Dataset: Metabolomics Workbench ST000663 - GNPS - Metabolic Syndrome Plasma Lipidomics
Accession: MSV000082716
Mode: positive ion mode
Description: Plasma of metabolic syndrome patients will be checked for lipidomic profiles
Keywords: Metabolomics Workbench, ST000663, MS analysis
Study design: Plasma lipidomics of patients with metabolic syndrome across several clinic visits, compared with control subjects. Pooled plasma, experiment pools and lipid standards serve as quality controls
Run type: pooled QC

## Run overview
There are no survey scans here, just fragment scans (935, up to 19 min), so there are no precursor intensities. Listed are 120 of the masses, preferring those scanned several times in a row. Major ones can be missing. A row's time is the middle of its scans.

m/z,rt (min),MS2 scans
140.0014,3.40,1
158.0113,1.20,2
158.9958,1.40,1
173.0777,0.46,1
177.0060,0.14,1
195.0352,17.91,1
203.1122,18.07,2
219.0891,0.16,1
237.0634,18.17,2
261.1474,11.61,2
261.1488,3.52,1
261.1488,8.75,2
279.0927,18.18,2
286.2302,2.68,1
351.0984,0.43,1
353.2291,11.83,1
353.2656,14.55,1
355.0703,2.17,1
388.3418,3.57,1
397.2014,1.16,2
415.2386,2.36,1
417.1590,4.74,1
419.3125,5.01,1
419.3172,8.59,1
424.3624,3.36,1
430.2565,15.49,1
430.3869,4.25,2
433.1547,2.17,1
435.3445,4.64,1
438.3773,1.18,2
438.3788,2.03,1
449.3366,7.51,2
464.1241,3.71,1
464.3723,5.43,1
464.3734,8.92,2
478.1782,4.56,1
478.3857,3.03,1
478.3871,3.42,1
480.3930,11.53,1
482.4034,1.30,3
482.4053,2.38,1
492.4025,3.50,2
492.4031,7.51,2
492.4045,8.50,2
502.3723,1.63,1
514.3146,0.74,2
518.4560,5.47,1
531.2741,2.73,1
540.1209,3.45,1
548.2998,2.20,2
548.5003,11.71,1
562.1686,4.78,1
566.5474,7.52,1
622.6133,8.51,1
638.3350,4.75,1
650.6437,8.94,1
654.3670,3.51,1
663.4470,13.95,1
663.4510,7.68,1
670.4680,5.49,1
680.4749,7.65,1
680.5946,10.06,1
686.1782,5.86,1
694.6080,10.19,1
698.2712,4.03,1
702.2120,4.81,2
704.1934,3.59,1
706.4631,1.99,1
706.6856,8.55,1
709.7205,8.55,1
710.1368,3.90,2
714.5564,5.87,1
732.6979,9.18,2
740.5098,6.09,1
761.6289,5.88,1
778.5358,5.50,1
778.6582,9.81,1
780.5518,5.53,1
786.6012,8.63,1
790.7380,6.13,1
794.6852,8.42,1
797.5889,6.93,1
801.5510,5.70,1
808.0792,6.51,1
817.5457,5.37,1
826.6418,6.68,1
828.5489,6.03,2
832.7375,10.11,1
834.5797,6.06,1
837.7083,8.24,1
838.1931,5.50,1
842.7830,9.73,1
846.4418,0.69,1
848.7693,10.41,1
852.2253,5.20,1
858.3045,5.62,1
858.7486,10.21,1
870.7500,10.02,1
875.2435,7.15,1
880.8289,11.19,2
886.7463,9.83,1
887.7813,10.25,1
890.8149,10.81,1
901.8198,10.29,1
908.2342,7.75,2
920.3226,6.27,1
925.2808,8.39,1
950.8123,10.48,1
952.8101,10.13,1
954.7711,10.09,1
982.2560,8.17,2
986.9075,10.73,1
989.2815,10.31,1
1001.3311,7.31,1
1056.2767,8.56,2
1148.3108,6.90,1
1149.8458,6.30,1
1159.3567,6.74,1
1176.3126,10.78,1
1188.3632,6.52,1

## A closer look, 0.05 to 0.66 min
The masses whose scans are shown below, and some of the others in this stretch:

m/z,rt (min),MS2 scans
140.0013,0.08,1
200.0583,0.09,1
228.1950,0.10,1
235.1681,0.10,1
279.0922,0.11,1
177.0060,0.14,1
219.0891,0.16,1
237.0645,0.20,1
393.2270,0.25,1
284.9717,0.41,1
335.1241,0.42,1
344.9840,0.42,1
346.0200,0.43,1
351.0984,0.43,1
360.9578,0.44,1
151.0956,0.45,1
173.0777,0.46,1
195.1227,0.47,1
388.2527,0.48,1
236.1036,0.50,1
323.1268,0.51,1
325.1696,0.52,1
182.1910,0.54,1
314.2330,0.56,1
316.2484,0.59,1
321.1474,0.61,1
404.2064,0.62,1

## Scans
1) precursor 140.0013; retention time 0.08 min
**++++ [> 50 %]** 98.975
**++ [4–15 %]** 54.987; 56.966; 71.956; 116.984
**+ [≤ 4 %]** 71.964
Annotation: Reads as inorganic or metal-containing ion.

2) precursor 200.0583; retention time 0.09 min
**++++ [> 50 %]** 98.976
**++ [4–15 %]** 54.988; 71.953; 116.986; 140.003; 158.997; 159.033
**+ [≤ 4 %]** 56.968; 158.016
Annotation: Likely calcium adduct ion: CaC7H14NO3+.

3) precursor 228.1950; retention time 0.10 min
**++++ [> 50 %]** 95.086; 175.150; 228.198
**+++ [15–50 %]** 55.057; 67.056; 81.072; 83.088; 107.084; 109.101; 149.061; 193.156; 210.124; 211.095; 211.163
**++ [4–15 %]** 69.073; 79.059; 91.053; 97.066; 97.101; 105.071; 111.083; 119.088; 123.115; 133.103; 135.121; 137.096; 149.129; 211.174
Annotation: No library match. No formula scored well. Small ions: 109.101 C8H13+, 97.101 C7H13+, 97.066 C6H9O+, 95.086 C7H11+.

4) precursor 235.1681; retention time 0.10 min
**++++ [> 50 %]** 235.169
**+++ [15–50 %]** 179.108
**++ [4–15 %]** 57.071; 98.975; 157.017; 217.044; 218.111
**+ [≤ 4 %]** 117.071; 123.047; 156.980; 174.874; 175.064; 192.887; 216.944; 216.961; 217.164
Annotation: Likely formula C15H22O2 ([M+H]+, ion C15H23O2+).

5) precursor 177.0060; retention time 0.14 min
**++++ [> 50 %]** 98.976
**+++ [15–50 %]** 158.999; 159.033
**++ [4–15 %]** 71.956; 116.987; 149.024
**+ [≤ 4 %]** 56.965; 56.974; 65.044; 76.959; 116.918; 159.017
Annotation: Reads as metal adduct ion.

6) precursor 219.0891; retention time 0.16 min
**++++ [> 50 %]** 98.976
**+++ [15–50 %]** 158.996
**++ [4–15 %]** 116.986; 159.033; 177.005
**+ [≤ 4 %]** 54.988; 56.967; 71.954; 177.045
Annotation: Reads as metal adduct ion.

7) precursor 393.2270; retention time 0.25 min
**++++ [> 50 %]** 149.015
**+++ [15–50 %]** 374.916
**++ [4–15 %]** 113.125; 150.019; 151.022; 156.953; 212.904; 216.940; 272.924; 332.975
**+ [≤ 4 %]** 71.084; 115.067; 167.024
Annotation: Tentative composition C22H33O6+. This scan alone may not settle the call. Some main peaks are unassigned, so the spectrum may be mixed.

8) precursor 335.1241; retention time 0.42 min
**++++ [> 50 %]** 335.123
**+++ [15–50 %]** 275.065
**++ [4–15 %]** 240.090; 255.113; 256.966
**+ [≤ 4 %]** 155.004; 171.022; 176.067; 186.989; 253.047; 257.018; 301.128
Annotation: Tentative composition C19H20NaO4+.

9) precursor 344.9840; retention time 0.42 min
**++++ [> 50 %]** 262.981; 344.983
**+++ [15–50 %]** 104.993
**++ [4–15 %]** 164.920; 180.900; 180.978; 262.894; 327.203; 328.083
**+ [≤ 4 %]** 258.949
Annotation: Reads as inorganic or metal-containing ion. This scan alone may not settle the call.

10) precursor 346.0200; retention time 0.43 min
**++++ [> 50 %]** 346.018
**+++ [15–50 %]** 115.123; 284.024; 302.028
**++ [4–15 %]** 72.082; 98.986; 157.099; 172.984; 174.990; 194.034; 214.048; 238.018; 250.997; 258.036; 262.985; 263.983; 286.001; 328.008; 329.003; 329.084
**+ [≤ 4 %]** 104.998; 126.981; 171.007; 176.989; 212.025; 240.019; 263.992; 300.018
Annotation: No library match. No formula scored well. Neutral losses: C2H4O2 to 286.001. Small ions: 115.123 C6H15N2+, 72.082 C4H10N+.

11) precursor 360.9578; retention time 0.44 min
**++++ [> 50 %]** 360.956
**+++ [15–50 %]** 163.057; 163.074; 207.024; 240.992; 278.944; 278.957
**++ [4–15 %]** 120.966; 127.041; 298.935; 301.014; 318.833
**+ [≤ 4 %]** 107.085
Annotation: Reads as inorganic or metal-containing ion. This scan alone may not settle the call.

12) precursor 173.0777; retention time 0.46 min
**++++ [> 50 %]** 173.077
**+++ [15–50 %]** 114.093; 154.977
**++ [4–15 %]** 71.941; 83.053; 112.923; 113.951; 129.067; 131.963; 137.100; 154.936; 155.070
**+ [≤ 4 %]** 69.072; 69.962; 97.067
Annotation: Tentative composition C6H14NaO4+. This ion alone may not settle the call.

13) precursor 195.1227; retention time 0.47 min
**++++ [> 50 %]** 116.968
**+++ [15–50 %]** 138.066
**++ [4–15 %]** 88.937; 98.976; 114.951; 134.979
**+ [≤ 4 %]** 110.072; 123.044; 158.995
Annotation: Reads as inorganic or metal-containing ion.

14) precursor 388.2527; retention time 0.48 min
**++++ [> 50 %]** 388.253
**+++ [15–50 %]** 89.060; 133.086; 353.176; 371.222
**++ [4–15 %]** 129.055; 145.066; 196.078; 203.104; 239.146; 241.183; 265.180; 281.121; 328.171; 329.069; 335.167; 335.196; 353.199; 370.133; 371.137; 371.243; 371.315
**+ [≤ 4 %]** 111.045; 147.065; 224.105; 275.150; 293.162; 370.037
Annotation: Composition C16H38NO9+; not identified further. This scan alone may not settle the call.

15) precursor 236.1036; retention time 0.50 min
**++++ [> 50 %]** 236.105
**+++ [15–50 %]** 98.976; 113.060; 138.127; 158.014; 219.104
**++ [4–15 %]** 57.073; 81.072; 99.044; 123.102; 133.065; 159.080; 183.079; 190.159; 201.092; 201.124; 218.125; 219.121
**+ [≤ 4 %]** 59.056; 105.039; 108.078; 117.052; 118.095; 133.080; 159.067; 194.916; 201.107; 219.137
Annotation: Tentative composition C9H19NO4P+. This scan alone may not settle the call.

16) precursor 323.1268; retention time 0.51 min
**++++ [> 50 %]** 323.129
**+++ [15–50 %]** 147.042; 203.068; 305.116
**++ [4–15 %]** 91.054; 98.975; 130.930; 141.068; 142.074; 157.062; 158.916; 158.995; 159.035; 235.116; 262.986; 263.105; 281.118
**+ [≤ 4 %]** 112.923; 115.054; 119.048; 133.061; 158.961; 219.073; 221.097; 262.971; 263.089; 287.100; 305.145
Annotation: Composition C20H19O4+; not identified further. This scan alone may not settle the call.

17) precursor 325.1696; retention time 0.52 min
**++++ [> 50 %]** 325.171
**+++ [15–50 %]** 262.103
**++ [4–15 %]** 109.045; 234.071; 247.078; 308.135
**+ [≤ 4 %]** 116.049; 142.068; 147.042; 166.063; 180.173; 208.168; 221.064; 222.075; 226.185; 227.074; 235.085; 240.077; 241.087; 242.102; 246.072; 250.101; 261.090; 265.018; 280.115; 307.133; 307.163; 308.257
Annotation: Likely Citalopram, CN(C)CCCC1(c2ccc(F)cc2)OCc2cc(C#N)ccc21 (C20H21FN2O, [M+H]+). Class: Benzene and substituted derivatives.
Annotated peaks: 325.171 C20H22FN2O+ (precursor) | 280.115 C18H15FNO+ (loss of C2H7N) | 262.103 C18H13FN+ | 250.101 C17H13FN+ (loss of C3H9NO) | 235.085 C15H11N2O+ (loss of C5H11F) | 109.045 C7H6F+ fluorobenzyl
Candidates for C20H21FN2O [M+H]+, with the chance of each: Citalopram, CN(C)CCCC1(c2ccc(F)cc2)OCc2cc(C#N)ccc21 0.84 | something else 0.16

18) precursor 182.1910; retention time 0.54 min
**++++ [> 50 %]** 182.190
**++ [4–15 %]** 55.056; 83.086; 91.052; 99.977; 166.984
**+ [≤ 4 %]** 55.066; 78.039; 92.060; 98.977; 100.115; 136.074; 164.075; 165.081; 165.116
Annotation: Tentative composition C12H24N+. This scan alone may not settle the call.

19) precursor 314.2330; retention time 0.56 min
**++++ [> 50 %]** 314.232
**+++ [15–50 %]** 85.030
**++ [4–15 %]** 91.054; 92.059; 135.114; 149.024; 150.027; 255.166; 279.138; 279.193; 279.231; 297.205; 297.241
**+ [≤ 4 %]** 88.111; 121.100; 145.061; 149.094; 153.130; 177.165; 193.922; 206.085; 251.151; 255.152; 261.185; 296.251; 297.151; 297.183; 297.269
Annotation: Tentative composition C17H32NO4+.

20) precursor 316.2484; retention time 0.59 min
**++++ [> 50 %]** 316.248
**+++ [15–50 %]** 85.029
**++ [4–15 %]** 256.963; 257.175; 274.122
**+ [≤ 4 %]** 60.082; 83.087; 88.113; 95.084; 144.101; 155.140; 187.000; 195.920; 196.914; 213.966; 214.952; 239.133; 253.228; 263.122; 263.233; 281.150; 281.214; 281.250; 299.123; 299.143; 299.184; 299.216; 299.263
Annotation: CAR 10:0, C17H33NO4, [M+H]+; acylcarnitine by its class-specific fragments. Branching and the place of the chain on the backbone are not determined.
Annotated peaks: 316.248 C17H34NO4+ (precursor) | 257.175 C14H25O4+ (loss of C3H9N) | 144.101 C7H14NO2+ | 95.084 C7H11+ | 88.113 C5H14N+ | 85.029 C4H5O2+

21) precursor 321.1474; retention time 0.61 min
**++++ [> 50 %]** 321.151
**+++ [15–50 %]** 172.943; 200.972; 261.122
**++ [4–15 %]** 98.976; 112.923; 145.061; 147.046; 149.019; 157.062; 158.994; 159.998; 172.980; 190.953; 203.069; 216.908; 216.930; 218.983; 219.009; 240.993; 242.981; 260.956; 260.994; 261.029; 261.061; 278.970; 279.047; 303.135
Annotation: Tentative composition C21H21O3+. This scan alone may not settle the call. Some main peaks are unassigned, so the spectrum may be mixed.

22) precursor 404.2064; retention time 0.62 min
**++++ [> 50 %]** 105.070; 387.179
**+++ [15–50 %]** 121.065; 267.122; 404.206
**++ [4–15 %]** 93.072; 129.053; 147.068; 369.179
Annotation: Likely formula C22H26O6 ([M+NH4]+, ion C22H30NO6+).
Annotated peaks: 404.206 C22H30NO6+ (precursor) | 387.179 C22H27O6+ (loss of NH3) | 267.122 C14H19O5+ | 129.053 C6H9O3+ | 121.065 C8H9O+ | 105.070 C8H9+
Candidates for C22H26O6 [M+NH4]+, with the chance of each: Cc1ccc(C2OC3COC(c4ccc(C)cc4)OC3C(C(O)CO)O2)cc1 0.47 | Cc1cccc(C2OC3COC(c4cccc(C)c4)OC3C(C(O)CO)O2)c1 0.06 | Cc1ccccc1C1OC2COC(c3ccccc3C)OC2C(C(O)CO)O1 0.05 | Cc1ccc(C2OCC(C3OC(c4ccc(C)cc4)OC3C(O)CO)O2)cc1 0.04 | something else 0.38

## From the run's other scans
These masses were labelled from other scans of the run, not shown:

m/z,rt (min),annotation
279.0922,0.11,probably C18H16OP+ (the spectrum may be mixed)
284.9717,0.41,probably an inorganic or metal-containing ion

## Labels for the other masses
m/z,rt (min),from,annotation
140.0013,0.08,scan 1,probably an inorganic or metal-containing ion
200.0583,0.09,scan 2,probably a calcium adduct ion
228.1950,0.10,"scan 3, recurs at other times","unassigned (perhaps background, or a peak's tail)"
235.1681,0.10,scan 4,probably C15H22O2 [M+H]+
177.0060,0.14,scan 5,probably a metal adduct ion
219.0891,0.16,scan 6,probably a metal adduct ion
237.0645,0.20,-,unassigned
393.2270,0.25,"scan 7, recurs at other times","tentatively C22H33O6+ (the spectrum may be mixed) (perhaps background, or a peak's tail)"
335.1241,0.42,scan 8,tentatively C19H20NaO4+
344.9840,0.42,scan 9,probably an inorganic or metal-containing ion
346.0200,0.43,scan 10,unassigned
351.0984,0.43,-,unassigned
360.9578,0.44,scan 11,probably an inorganic or metal-containing ion
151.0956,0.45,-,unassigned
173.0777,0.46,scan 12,tentatively C6H14NaO4+
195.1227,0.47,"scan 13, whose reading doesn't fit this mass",unassigned
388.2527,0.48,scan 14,probably C16H38NO9+
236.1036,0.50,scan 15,tentatively C9H19NO4P+
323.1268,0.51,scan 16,probably C20H19O4+
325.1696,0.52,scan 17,"likely Citalopram, C20H21FN2O [M+H]+"
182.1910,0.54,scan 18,tentatively C12H24N+
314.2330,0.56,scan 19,tentatively C17H32NO4+
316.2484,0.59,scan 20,"CAR 10:0, C17H33NO4 [M+H]+"
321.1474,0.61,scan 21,tentatively C21H21O3+ (the spectrum may be mixed)
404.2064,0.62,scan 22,probably C22H26O6 [M+NH4]+